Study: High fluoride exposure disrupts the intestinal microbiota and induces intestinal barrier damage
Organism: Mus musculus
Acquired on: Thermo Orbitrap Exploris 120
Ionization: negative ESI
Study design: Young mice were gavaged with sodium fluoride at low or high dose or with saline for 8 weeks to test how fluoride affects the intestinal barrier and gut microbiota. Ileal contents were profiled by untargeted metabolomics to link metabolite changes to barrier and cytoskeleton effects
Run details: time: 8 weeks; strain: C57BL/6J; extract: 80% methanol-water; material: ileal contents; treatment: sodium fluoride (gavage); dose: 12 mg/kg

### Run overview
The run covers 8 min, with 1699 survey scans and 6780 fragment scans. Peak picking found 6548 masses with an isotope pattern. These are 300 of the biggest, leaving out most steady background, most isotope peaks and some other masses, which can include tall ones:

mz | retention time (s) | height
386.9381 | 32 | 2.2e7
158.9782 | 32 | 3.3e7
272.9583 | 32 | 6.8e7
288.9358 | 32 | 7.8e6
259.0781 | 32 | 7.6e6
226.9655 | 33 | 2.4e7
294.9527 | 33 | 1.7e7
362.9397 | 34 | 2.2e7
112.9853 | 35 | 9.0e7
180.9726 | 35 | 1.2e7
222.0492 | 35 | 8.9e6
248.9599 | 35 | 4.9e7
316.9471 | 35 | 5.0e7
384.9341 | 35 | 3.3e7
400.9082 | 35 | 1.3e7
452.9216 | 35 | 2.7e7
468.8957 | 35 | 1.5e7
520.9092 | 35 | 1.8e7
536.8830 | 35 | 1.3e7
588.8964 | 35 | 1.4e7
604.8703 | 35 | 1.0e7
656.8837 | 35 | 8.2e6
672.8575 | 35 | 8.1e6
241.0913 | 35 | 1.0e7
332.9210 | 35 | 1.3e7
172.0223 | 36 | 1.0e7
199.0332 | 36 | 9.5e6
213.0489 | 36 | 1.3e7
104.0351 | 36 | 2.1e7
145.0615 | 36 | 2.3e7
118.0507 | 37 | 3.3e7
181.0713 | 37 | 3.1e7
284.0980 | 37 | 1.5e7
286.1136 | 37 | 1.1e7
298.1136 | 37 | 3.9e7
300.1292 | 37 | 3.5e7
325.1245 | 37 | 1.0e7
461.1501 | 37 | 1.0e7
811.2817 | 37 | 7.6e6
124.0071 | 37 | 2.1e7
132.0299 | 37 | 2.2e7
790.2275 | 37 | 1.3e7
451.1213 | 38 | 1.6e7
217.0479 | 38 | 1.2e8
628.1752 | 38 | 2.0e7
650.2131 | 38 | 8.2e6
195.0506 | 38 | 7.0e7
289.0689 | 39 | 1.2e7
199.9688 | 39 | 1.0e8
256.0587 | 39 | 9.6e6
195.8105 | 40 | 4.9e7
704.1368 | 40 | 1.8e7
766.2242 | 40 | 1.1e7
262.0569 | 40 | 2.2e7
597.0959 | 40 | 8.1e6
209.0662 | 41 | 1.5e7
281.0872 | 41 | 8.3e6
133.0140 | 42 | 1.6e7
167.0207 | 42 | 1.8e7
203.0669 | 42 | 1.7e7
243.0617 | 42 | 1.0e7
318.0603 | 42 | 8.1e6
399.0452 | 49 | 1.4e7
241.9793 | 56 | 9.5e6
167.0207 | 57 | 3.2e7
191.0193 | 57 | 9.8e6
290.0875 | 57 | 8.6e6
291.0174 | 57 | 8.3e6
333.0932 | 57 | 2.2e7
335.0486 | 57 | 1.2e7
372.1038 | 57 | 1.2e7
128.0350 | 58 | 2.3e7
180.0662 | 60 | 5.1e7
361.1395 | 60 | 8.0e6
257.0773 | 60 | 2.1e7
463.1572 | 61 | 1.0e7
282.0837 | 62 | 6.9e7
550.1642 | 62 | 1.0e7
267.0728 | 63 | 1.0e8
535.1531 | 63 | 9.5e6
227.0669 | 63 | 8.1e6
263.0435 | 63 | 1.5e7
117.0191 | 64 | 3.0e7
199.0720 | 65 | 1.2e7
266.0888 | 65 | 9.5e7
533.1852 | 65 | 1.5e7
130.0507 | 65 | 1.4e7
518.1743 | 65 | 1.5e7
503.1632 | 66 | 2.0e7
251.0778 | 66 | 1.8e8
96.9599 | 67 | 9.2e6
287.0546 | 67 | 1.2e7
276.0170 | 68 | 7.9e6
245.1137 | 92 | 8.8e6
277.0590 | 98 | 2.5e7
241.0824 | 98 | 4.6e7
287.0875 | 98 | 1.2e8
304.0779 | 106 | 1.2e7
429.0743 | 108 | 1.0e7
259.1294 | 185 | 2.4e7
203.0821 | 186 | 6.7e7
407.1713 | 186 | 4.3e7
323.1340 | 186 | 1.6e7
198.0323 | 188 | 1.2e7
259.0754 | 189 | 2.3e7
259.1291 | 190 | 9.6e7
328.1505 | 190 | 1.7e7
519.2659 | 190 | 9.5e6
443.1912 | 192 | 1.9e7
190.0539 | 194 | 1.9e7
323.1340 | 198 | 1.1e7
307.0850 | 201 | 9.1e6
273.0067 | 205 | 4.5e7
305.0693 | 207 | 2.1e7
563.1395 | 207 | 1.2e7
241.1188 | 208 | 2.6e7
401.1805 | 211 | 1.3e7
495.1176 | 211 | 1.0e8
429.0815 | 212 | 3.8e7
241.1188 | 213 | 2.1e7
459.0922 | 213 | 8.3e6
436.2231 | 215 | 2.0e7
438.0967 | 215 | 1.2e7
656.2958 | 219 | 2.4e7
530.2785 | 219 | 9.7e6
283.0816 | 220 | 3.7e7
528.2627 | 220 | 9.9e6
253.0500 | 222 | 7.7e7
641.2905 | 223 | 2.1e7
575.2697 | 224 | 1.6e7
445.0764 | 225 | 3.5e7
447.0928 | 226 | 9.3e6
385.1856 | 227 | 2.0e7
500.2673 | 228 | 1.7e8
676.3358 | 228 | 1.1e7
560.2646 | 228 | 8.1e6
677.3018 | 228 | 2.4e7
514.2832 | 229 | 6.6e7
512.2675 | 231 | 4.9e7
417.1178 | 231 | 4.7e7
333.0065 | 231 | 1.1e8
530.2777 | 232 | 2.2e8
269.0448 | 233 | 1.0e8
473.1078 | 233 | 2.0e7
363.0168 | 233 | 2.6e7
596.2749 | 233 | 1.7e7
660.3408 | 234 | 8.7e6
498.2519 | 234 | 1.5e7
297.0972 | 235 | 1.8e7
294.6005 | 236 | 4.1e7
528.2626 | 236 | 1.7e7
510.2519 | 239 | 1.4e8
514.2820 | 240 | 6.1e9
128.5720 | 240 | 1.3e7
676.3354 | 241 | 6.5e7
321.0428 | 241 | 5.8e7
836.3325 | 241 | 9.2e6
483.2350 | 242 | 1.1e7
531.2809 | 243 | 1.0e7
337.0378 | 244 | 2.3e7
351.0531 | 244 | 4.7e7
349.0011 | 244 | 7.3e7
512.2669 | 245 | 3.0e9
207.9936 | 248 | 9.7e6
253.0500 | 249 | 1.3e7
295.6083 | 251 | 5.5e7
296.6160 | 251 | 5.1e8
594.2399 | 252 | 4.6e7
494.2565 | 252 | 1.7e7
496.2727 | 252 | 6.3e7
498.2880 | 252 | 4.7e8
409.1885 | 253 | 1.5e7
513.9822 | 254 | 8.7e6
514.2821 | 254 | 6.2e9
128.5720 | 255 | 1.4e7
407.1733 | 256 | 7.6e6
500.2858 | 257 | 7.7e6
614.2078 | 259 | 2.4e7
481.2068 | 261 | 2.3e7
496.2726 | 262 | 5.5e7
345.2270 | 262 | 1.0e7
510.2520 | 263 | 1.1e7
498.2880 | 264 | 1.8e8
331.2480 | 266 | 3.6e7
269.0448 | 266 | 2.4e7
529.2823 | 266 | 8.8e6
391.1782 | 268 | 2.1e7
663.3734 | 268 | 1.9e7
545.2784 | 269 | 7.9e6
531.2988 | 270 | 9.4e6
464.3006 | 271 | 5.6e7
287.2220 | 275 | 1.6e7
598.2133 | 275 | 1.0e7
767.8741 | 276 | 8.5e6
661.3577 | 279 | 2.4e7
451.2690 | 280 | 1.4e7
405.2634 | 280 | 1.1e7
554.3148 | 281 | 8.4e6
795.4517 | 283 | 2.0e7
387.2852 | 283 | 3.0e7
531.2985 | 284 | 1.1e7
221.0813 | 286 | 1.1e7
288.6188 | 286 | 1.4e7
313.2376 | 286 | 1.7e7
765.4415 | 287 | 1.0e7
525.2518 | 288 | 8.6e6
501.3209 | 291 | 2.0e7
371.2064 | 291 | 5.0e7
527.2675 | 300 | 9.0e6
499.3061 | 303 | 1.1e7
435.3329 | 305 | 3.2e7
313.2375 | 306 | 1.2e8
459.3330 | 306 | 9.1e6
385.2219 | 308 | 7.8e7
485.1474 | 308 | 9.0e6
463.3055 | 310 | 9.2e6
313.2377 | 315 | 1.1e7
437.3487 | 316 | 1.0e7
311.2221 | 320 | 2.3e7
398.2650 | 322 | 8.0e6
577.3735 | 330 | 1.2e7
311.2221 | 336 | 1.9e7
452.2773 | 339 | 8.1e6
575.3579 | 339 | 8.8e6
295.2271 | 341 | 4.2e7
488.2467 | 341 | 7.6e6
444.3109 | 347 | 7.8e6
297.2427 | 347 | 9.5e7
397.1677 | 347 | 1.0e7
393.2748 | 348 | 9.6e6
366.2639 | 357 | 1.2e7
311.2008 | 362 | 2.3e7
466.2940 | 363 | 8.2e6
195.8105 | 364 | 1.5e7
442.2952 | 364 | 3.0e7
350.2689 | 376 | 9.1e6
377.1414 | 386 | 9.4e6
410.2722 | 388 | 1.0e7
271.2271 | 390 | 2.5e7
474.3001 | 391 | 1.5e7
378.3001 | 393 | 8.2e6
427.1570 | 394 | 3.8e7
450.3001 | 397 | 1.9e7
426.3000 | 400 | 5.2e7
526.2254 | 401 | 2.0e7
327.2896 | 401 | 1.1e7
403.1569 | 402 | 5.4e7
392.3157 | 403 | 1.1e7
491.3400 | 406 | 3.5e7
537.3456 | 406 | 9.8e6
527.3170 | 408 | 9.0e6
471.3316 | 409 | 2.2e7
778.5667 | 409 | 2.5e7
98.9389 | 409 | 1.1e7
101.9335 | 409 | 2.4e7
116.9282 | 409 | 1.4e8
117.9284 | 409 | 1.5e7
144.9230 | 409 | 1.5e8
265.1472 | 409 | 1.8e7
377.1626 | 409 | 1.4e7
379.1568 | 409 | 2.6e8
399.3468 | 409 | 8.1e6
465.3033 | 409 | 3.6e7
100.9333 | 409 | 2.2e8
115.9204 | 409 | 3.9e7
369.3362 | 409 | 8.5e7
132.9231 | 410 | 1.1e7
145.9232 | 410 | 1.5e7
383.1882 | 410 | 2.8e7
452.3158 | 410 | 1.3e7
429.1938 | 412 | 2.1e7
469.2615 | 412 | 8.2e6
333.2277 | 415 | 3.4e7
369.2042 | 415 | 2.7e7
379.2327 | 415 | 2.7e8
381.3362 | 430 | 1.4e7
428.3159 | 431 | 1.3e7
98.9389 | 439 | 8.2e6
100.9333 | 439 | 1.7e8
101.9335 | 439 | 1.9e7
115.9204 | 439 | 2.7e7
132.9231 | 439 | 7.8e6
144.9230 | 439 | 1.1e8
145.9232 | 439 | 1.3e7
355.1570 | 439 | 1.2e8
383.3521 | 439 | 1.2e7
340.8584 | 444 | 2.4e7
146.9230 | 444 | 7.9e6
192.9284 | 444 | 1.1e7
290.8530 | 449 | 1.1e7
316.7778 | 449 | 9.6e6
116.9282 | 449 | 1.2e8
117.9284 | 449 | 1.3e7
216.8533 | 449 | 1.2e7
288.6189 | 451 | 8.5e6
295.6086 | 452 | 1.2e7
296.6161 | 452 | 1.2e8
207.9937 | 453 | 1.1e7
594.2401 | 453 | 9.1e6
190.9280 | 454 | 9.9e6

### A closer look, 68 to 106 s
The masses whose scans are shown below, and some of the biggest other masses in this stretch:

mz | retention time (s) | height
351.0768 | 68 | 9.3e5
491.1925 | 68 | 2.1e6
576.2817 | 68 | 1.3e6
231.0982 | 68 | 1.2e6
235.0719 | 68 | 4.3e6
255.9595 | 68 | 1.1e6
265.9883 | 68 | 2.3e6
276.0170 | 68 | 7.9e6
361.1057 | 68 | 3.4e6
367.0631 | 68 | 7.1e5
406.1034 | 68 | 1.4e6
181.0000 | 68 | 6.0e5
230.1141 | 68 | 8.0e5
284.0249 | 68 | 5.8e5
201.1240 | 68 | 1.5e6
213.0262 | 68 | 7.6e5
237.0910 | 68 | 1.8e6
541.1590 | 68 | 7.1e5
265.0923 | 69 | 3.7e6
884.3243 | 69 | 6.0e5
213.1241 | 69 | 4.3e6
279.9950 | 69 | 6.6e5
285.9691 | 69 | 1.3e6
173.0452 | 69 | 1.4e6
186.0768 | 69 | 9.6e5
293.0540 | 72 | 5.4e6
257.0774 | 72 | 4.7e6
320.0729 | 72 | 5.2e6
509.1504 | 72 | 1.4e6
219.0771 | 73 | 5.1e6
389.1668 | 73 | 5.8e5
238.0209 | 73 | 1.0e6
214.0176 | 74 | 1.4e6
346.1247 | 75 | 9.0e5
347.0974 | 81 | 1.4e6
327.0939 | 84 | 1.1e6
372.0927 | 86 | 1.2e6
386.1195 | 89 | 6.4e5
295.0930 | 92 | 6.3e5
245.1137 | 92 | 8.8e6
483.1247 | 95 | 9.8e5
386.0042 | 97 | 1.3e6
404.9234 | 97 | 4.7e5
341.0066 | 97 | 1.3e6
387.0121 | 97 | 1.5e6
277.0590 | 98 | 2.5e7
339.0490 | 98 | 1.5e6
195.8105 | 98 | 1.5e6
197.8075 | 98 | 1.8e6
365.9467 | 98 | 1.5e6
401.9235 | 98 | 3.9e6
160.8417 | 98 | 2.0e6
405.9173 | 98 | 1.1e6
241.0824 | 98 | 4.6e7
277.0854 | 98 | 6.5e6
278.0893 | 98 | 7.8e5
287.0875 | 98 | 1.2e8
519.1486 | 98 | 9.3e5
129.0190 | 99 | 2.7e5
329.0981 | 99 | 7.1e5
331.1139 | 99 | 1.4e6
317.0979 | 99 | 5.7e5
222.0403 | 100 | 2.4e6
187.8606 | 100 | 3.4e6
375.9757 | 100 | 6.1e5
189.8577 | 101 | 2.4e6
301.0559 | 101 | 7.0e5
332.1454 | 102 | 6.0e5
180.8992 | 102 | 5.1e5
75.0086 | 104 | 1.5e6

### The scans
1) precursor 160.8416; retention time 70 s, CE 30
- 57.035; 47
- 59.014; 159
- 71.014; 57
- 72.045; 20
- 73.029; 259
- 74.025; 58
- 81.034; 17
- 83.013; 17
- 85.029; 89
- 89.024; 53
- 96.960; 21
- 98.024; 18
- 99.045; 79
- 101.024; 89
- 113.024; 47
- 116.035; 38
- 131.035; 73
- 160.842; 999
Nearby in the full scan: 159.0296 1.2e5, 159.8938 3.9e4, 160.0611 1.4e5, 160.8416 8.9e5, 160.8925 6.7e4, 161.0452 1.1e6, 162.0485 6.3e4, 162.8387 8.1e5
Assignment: No confident match or formula. The spectrum may be mixed.

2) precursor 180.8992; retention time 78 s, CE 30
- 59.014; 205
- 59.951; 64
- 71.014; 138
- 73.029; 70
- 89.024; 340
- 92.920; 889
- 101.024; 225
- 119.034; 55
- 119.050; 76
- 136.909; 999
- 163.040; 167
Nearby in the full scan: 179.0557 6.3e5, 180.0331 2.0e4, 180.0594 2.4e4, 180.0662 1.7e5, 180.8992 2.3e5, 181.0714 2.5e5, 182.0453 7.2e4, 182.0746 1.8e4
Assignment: Likely inorganic or metal-containing ion. Confidence 0.80. The spectrum may be mixed.

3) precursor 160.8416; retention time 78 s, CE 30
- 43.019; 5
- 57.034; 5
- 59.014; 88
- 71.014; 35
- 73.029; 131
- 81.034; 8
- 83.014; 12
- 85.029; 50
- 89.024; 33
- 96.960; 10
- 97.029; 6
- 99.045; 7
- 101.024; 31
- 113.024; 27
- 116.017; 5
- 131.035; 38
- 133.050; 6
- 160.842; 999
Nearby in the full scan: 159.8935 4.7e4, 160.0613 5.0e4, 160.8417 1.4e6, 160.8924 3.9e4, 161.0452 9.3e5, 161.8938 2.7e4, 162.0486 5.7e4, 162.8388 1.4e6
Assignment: Unassigned.

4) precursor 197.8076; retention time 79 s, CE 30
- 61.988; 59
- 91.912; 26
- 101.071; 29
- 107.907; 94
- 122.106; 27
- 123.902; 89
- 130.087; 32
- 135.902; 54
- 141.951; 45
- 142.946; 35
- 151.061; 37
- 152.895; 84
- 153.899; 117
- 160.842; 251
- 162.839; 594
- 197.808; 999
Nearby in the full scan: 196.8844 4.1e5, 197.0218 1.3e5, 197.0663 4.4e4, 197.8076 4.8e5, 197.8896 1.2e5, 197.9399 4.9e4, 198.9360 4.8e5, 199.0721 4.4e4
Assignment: Likely inorganic or metal-containing ion. A better scan would help confirm this. Confidence 0.78.

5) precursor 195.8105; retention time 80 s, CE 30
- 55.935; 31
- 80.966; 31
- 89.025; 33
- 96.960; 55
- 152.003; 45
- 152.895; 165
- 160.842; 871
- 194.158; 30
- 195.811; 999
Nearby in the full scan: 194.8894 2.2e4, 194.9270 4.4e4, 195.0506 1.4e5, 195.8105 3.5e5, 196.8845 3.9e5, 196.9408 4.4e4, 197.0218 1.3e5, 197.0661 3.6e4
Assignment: Likely inorganic or metal-containing ion. A better scan would help confirm this. Confidence 0.78.

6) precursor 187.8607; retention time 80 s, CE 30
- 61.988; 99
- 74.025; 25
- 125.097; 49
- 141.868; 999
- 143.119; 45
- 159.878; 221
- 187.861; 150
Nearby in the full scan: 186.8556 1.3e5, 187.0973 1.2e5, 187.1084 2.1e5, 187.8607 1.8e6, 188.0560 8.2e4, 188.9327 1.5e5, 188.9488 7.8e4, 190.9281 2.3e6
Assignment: Likely inorganic or metal-containing ion. Confidence 0.80.

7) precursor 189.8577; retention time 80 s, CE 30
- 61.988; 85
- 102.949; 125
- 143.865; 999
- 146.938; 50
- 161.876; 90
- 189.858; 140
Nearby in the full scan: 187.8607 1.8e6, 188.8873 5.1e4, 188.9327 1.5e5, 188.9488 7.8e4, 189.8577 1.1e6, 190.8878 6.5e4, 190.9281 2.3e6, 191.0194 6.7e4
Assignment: Likely inorganic or metal-containing ion. A better scan would help confirm this. Confidence 0.78.

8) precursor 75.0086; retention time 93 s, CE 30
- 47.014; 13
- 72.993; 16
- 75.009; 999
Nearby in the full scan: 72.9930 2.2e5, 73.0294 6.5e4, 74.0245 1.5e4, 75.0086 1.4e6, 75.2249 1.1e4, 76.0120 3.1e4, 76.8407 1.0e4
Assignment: Ion formula C2H3O3-; adduct and structure open. Possibly formed in the source.

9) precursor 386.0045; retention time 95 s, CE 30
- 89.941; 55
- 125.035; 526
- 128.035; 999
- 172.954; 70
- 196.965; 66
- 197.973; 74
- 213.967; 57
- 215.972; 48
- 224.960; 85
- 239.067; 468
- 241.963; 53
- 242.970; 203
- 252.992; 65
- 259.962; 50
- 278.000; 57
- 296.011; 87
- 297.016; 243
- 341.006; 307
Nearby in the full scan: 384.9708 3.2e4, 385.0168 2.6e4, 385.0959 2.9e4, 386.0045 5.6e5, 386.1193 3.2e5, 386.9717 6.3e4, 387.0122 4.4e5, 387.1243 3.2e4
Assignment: By mass alone: 128.035 C5H6NO3-, 125.035 C5H5N2O2-.

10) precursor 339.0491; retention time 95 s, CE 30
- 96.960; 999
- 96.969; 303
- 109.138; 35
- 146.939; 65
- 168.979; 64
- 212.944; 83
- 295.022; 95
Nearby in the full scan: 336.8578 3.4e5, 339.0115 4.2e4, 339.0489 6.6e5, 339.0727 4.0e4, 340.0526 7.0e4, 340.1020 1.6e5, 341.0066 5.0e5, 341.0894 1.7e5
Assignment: Likely inorganic or metal-containing ion. Confidence 0.80.

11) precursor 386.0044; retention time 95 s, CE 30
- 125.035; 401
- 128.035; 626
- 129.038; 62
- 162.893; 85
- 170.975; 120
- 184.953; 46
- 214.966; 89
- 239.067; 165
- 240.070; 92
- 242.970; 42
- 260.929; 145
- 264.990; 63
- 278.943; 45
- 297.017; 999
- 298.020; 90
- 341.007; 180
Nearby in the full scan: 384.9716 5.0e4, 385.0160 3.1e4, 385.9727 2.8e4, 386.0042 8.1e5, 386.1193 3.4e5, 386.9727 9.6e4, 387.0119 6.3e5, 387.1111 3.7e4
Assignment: By mass alone: 128.035 C5H6NO3-, 125.035 C5H5N2O2-.

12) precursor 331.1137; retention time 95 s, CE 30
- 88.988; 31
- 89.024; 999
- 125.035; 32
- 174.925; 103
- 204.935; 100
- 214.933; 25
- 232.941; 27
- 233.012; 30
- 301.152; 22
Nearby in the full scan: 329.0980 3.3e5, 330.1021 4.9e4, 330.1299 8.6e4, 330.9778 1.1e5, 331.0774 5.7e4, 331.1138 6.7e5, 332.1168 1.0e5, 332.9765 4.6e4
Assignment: Tentative composition C13H19N2O8-. A better scan would help confirm this. Confidence 0.72.
Annotated peaks:
89.024 C3H5O3-

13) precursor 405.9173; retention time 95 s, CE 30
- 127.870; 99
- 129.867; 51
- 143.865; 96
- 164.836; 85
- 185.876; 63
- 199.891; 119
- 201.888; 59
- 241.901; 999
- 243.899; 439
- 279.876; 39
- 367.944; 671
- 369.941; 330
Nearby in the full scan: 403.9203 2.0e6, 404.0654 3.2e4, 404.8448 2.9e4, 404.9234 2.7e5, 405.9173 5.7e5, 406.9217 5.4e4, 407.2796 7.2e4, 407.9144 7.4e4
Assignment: Likely inorganic or metal-containing ion. Confidence 0.80.

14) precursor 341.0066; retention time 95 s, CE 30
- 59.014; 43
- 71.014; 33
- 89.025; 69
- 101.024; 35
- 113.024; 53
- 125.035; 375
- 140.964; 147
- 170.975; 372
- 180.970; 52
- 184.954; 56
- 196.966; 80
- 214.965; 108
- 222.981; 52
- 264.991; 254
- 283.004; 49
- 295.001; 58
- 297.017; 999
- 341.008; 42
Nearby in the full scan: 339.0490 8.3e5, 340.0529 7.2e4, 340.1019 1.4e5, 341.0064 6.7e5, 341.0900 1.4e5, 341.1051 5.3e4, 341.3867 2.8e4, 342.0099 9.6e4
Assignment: Likely metal adduct ion. Confidence 0.56.

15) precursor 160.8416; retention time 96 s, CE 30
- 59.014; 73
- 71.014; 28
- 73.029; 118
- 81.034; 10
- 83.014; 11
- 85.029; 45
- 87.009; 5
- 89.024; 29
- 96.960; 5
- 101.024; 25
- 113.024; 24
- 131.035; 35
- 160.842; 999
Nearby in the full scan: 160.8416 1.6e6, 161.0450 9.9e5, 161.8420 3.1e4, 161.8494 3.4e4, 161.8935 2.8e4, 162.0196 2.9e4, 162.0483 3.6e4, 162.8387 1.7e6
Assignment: Unassigned.

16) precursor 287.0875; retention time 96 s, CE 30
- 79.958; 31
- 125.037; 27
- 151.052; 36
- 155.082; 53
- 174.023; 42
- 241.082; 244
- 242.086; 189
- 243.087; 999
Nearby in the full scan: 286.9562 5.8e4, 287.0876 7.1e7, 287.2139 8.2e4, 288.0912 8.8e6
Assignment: Tentative composition C11H15N2O7-.

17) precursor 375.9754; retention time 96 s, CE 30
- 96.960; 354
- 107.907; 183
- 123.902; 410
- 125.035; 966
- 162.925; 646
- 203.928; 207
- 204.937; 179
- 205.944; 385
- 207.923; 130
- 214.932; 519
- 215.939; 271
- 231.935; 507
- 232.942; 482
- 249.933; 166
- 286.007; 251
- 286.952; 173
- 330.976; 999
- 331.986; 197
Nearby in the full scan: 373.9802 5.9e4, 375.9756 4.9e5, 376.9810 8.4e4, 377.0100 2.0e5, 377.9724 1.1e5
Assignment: Likely inorganic or metal-containing ion. Confidence 0.80.

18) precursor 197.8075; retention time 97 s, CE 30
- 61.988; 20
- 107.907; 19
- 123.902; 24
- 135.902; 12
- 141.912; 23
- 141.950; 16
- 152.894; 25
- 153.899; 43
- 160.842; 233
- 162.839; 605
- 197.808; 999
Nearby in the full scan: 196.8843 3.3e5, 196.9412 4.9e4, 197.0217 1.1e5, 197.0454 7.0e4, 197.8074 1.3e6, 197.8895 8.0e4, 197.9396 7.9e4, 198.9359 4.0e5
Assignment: Likely inorganic or metal-containing ion. A better scan would help confirm this. Confidence 0.78.

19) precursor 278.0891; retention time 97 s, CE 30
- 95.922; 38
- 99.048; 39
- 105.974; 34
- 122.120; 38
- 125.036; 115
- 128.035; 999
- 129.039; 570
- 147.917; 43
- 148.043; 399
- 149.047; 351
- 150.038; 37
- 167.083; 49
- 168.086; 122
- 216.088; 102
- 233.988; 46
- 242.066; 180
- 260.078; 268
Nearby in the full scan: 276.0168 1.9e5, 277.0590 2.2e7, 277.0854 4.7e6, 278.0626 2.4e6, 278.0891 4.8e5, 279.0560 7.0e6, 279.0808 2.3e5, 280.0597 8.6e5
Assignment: Tentative composition C10H17N2O5S-. What was isolated is the M+1 isotope of that ion. Confidence 0.81. The spectrum may be mixed.

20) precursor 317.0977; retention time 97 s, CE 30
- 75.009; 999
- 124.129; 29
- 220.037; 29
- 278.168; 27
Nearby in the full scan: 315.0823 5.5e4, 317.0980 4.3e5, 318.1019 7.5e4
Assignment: Ion formula C12H17N2O8-; adduct and structure open. A better scan would help confirm this. Confidence 0.94.
Annotated peaks:
75.009 C2H3O3-

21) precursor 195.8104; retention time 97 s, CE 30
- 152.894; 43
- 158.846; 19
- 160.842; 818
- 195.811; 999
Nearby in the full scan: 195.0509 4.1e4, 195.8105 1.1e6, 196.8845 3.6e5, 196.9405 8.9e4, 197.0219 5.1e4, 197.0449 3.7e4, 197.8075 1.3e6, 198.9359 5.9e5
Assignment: Likely inorganic or metal-containing ion. Confidence 0.80.

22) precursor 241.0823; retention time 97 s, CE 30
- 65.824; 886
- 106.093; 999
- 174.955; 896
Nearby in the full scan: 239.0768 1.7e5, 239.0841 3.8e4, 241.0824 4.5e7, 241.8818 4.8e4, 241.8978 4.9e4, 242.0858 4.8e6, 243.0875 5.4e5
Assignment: Elutes with scan 16, and the two masses fit one molecule, C10H14N2O5, as [M+HCOO]- there and [M-H]- here. That would make the ion C10H13N2O5-.

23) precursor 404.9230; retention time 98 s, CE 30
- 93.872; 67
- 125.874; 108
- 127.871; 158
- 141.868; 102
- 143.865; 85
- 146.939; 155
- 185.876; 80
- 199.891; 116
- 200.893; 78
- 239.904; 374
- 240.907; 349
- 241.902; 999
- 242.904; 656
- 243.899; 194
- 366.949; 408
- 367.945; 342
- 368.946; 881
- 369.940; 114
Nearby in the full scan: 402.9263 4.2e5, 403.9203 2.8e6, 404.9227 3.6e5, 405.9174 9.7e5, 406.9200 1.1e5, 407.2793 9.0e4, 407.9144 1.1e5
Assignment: Likely inorganic or metal-containing ion. Confidence 0.80.

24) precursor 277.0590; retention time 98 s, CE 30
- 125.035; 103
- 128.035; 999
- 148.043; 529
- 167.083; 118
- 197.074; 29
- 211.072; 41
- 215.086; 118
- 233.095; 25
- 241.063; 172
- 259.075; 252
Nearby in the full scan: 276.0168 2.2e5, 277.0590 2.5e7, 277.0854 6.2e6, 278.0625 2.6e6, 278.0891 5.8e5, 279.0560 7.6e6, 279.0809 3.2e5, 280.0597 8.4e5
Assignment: Comes out with scan 16, and together they fit one molecule, C10H14N2O5, as [M+HCOO]- there and [M+Cl]- here. Likely Thymidine, Cc1cn(C2CC(O)C(CO)O2)c(=O)[nH]c1=O (C10H14N2O5, [M+Cl]-). Confidence 0.87.
Possible structures for C10H14N2O5 [M+Cl]- (probability):
Thymidine, Cc1cn(C2CC(O)C(CO)O2)c(=O)[nH]c1=O, p=87%
other, p=13%
Annotated peaks:
211.072 C9H11N2O4- loss of CH3ClO
167.083 C8H11N2O2-
128.035 C5H6NO3-
125.035 C5H5N2O2-

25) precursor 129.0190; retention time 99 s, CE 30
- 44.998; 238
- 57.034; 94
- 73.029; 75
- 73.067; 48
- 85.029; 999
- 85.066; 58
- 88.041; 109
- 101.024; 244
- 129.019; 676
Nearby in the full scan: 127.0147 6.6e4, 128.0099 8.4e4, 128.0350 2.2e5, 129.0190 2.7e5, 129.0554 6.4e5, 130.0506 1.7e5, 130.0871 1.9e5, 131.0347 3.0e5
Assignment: Likely formula C5H6O4 ([M-H]-, ion C5H5O4-). Confidence 0.95.
Possible structures for C5H6O4 [M-H]- (probability):
Citraconic acid, CC(=CC(=O)O)C(=O)O, p=33%
2-methyl-3,4-dioxobutanoic acid, CC(C(=O)O)C(=O)C=O, p=7%
O=C1CCC(C(=O)O)O1, p=4%
2,5-dioxopentanoic acid, O=CCCC(=O)C(=O)O, p=4%
other, p=52%
Annotated peaks:
129.019 precursor
101.024 C4H5O3- loss of CO
85.029 C4H5O2- loss of CO2
73.029 C3H5O2- loss of C2O2
57.034 C3H5O- loss of C2O3
44.998 CHO2- loss of C4H4O2

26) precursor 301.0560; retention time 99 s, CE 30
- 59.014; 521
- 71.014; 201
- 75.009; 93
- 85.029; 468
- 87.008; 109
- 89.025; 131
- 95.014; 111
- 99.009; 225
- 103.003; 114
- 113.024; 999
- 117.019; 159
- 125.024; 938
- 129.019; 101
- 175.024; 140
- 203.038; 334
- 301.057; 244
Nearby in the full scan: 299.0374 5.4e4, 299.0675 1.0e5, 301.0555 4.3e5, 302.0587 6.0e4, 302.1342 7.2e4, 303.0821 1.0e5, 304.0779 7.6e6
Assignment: Likely formula C12H14O9 ([M-H]-, ion C12H13O9-). Confidence 0.98.
Possible structures for C12H14O9 [M-H]- (probability):
O=C(O)C1OC(Oc2ccc(O)cc2O)C(O)C(O)C1O, p=11%
O=C(O)C1OC(Oc2cc(O)cc(O)c2)C(O)C(O)C1O, p=8%
Cc1occc(=O)c1OC1OC(C(=O)O)C(O)C(O)C1O (in silico), p=3%
other, p=78%
Annotated peaks:
301.057 precursor
175.024 C6H7O6-
129.019 C5H5O4-
125.024 C6H5O3-
117.019 C4H5O4-
113.024 C5H5O3-
103.003 C3H3O4-
99.009 C4H3O3-
95.014 C5H3O2-
89.025 C3H5O3-
87.008 C3H3O3-
85.029 C4H5O2-
75.009 C2H3O3-
71.014 C3H3O2-
59.014 C2H3O2-

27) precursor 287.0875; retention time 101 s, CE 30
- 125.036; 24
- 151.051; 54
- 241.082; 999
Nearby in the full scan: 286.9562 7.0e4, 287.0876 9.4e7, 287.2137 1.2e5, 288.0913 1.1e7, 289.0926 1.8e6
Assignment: Comes out with scan 24, and the two masses fit one molecule, C10H14N2O5, as [M+Cl]- there and [M+HCOO]- here. So this ion is probably C11H15N2O7-.
Annotated peaks:
241.082 C10H13N2O5- loss of CH2O2
151.051 C7H7N2O2-

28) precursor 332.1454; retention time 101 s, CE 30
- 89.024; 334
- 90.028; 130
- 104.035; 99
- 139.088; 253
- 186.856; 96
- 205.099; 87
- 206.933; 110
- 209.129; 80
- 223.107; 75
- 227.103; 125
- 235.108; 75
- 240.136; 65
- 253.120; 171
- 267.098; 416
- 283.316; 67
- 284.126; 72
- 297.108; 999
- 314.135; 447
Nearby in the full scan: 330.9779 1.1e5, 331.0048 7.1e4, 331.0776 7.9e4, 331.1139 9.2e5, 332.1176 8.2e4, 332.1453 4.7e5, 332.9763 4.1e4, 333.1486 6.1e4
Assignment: Likely formula C13H23N3O7 ([M-H]-, ion C13H22N3O7-). Confidence 0.97. Likely class: Polypeptides.
Possible structures for C13H23N3O7 [M-H]- (probability):
Asp-Leu-Ser, CC(C)CC(NC(=O)C(N)CC(=O)O)C(=O)NC(CO)C(=O)O, p=21%
Asp-Ile-Ser, CCC(C)C(NC(=O)C(N)CC(=O)O)C(=O)NC(CO)C(=O)O, p=11%
other, p=68%
Annotated peaks:
314.135 C13H20N3O6- loss of H2O
297.108 C13H17N2O6- loss of H2O + NH3
284.126 C12H18N3O5- loss of CH4O2
267.098 C12H15N2O5-
253.120 C12H17N2O4- loss of CH5NO3
235.108 C12H15N2O3-
227.103 C10H15N2O4-
209.129 C11H17N2O2-
205.099 C11H13N2O2-
139.088 C7H11N2O-
104.035 C3H6NO3-
89.024 C3H5O3-

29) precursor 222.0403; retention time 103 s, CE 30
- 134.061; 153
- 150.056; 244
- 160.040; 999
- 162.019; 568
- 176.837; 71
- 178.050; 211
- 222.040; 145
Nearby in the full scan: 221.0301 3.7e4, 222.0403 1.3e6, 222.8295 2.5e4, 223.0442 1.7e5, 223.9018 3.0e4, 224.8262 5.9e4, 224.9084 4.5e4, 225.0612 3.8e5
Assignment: Ion formula C10H8NO5-; adduct and structure open. Confidence 1.00. Likely class: Indoles and derivatives.
Annotated peaks:
222.040 precursor
178.050 C9H8NO3- loss of CO2
160.040 C9H6NO2- loss of CH2O3
150.056 C8H8NO2- loss of C2O3
134.061 C8H8NO- loss of C2O4

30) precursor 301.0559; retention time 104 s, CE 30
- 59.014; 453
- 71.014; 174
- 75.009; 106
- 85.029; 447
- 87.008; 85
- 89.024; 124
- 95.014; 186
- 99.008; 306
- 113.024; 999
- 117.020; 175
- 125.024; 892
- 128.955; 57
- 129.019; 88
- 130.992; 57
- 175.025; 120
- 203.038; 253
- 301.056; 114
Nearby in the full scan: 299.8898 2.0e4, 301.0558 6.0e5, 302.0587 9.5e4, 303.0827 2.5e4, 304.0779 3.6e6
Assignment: Likely formula C12H14O9 ([M-H]-, ion C12H13O9-). Confidence 0.97.
Possible structures for C12H14O9 [M-H]- (probability):
O=C(O)C1OC(Oc2ccc(O)cc2O)C(O)C(O)C1O, p=11%
O=C(O)C1OC(Oc2cc(O)cc(O)c2)C(O)C(O)C1O, p=8%
Cc1occc(=O)c1OC1OC(C(=O)O)C(O)C(O)C1O (in silico), p=3%
other, p=78%
Annotated peaks:
301.056 precursor
175.025 C6H7O6-
129.019 C5H5O4-
125.024 C6H5O3-
117.020 C4H5O4-
113.024 C5H5O3-
99.008 C4H3O3-
95.014 C5H3O2-
89.024 C3H5O3-
87.008 C3H3O3-
85.029 C4H5O2-
75.009 C2H3O3-
71.014 C3H3O2-
59.014 C2H3O2-

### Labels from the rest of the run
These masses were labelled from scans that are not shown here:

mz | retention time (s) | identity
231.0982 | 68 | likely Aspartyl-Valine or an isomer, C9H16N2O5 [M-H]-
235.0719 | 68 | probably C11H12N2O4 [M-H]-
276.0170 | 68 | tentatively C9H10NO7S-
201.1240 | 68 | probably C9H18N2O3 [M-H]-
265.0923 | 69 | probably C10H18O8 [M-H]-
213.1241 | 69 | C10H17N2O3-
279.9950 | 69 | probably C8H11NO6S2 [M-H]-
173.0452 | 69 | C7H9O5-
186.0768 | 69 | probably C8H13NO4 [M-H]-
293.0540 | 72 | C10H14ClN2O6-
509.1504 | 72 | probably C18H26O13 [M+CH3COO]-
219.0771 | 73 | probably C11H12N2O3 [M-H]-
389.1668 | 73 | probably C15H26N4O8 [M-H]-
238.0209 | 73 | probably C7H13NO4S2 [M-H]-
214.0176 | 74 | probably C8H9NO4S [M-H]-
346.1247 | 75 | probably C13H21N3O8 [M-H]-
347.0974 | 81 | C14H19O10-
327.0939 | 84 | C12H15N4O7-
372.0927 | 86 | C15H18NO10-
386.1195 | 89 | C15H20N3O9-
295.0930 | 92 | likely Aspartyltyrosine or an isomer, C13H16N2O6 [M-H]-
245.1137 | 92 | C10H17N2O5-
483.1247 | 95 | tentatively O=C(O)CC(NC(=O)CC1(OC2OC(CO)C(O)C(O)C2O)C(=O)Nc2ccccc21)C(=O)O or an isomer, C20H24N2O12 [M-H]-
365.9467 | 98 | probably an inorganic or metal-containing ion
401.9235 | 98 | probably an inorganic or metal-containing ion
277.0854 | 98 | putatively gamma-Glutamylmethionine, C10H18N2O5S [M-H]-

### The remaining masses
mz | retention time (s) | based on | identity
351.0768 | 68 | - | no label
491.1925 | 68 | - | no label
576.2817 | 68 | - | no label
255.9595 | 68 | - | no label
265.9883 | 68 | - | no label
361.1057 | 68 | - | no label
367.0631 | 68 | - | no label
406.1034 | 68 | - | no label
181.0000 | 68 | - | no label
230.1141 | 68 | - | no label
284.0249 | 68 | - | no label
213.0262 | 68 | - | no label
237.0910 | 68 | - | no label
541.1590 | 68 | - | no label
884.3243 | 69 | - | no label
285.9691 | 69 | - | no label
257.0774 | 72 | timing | probably [M-H]- of the molecule that gives 293.0540 (C10H14N2O6)
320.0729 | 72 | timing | probably [M+NO3]- of the molecule that gives 293.0540 (C10H14N2O6)
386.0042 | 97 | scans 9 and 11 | no label
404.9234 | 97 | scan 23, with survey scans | probably an isotope peak of 401.9235
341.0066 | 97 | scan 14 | probably a metal adduct ion
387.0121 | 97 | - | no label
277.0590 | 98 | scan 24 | likely Thymidine, C10H14N2O5 [M+Cl]-
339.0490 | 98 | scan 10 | probably an inorganic or metal-containing ion
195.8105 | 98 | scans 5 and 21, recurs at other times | probably an inorganic or metal-containing ion (perhaps background, or a peak's tail)
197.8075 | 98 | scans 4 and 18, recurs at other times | probably an inorganic or metal-containing ion (perhaps background, or a peak's tail)
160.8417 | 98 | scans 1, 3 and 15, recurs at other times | no label (perhaps background, or a peak's tail)
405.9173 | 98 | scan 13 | probably an inorganic or metal-containing ion
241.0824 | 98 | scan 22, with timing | probably [M-H]- of the molecule that gives 277.0590 (likely Thymidine)
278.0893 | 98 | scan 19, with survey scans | probably an isotope peak of 277.0854
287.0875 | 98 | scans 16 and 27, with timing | probably [M+HCOO]- of the molecule that gives 277.0590 (likely Thymidine)
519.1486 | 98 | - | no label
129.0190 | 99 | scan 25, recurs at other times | probably C5H6O4 [M-H]- (perhaps background, or a peak's tail)
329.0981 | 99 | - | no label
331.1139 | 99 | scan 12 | tentatively C13H19N2O8-
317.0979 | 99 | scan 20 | probably C12H17N2O8-
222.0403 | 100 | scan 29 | C10H8NO5-
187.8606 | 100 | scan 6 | probably an inorganic or metal-containing ion
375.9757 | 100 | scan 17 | probably an inorganic or metal-containing ion
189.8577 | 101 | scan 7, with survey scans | probably an isotope peak of 187.8606
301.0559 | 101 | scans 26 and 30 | probably C12H14O9 [M-H]-
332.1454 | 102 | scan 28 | probably C13H23N3O7 [M-H]-
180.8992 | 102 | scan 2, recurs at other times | probably an inorganic or metal-containing ion (perhaps background, or a peak's tail)
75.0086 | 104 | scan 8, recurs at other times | probably C2H3O3- (perhaps background, or a peak's tail)

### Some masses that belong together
- At 72 s, 3 masses probably come from one molecule, C10H14N2O6: 293.0540 [M+Cl]-, 257.0774 [M-H]- and 320.0729 [M+NO3]-.
- At 98 s, 3 masses probably come from one molecule, likely Thymidine (C10H14N2O5): 277.0590 [M+Cl]-, 241.0824 [M-H]- and 287.0875 [M+HCOO]-.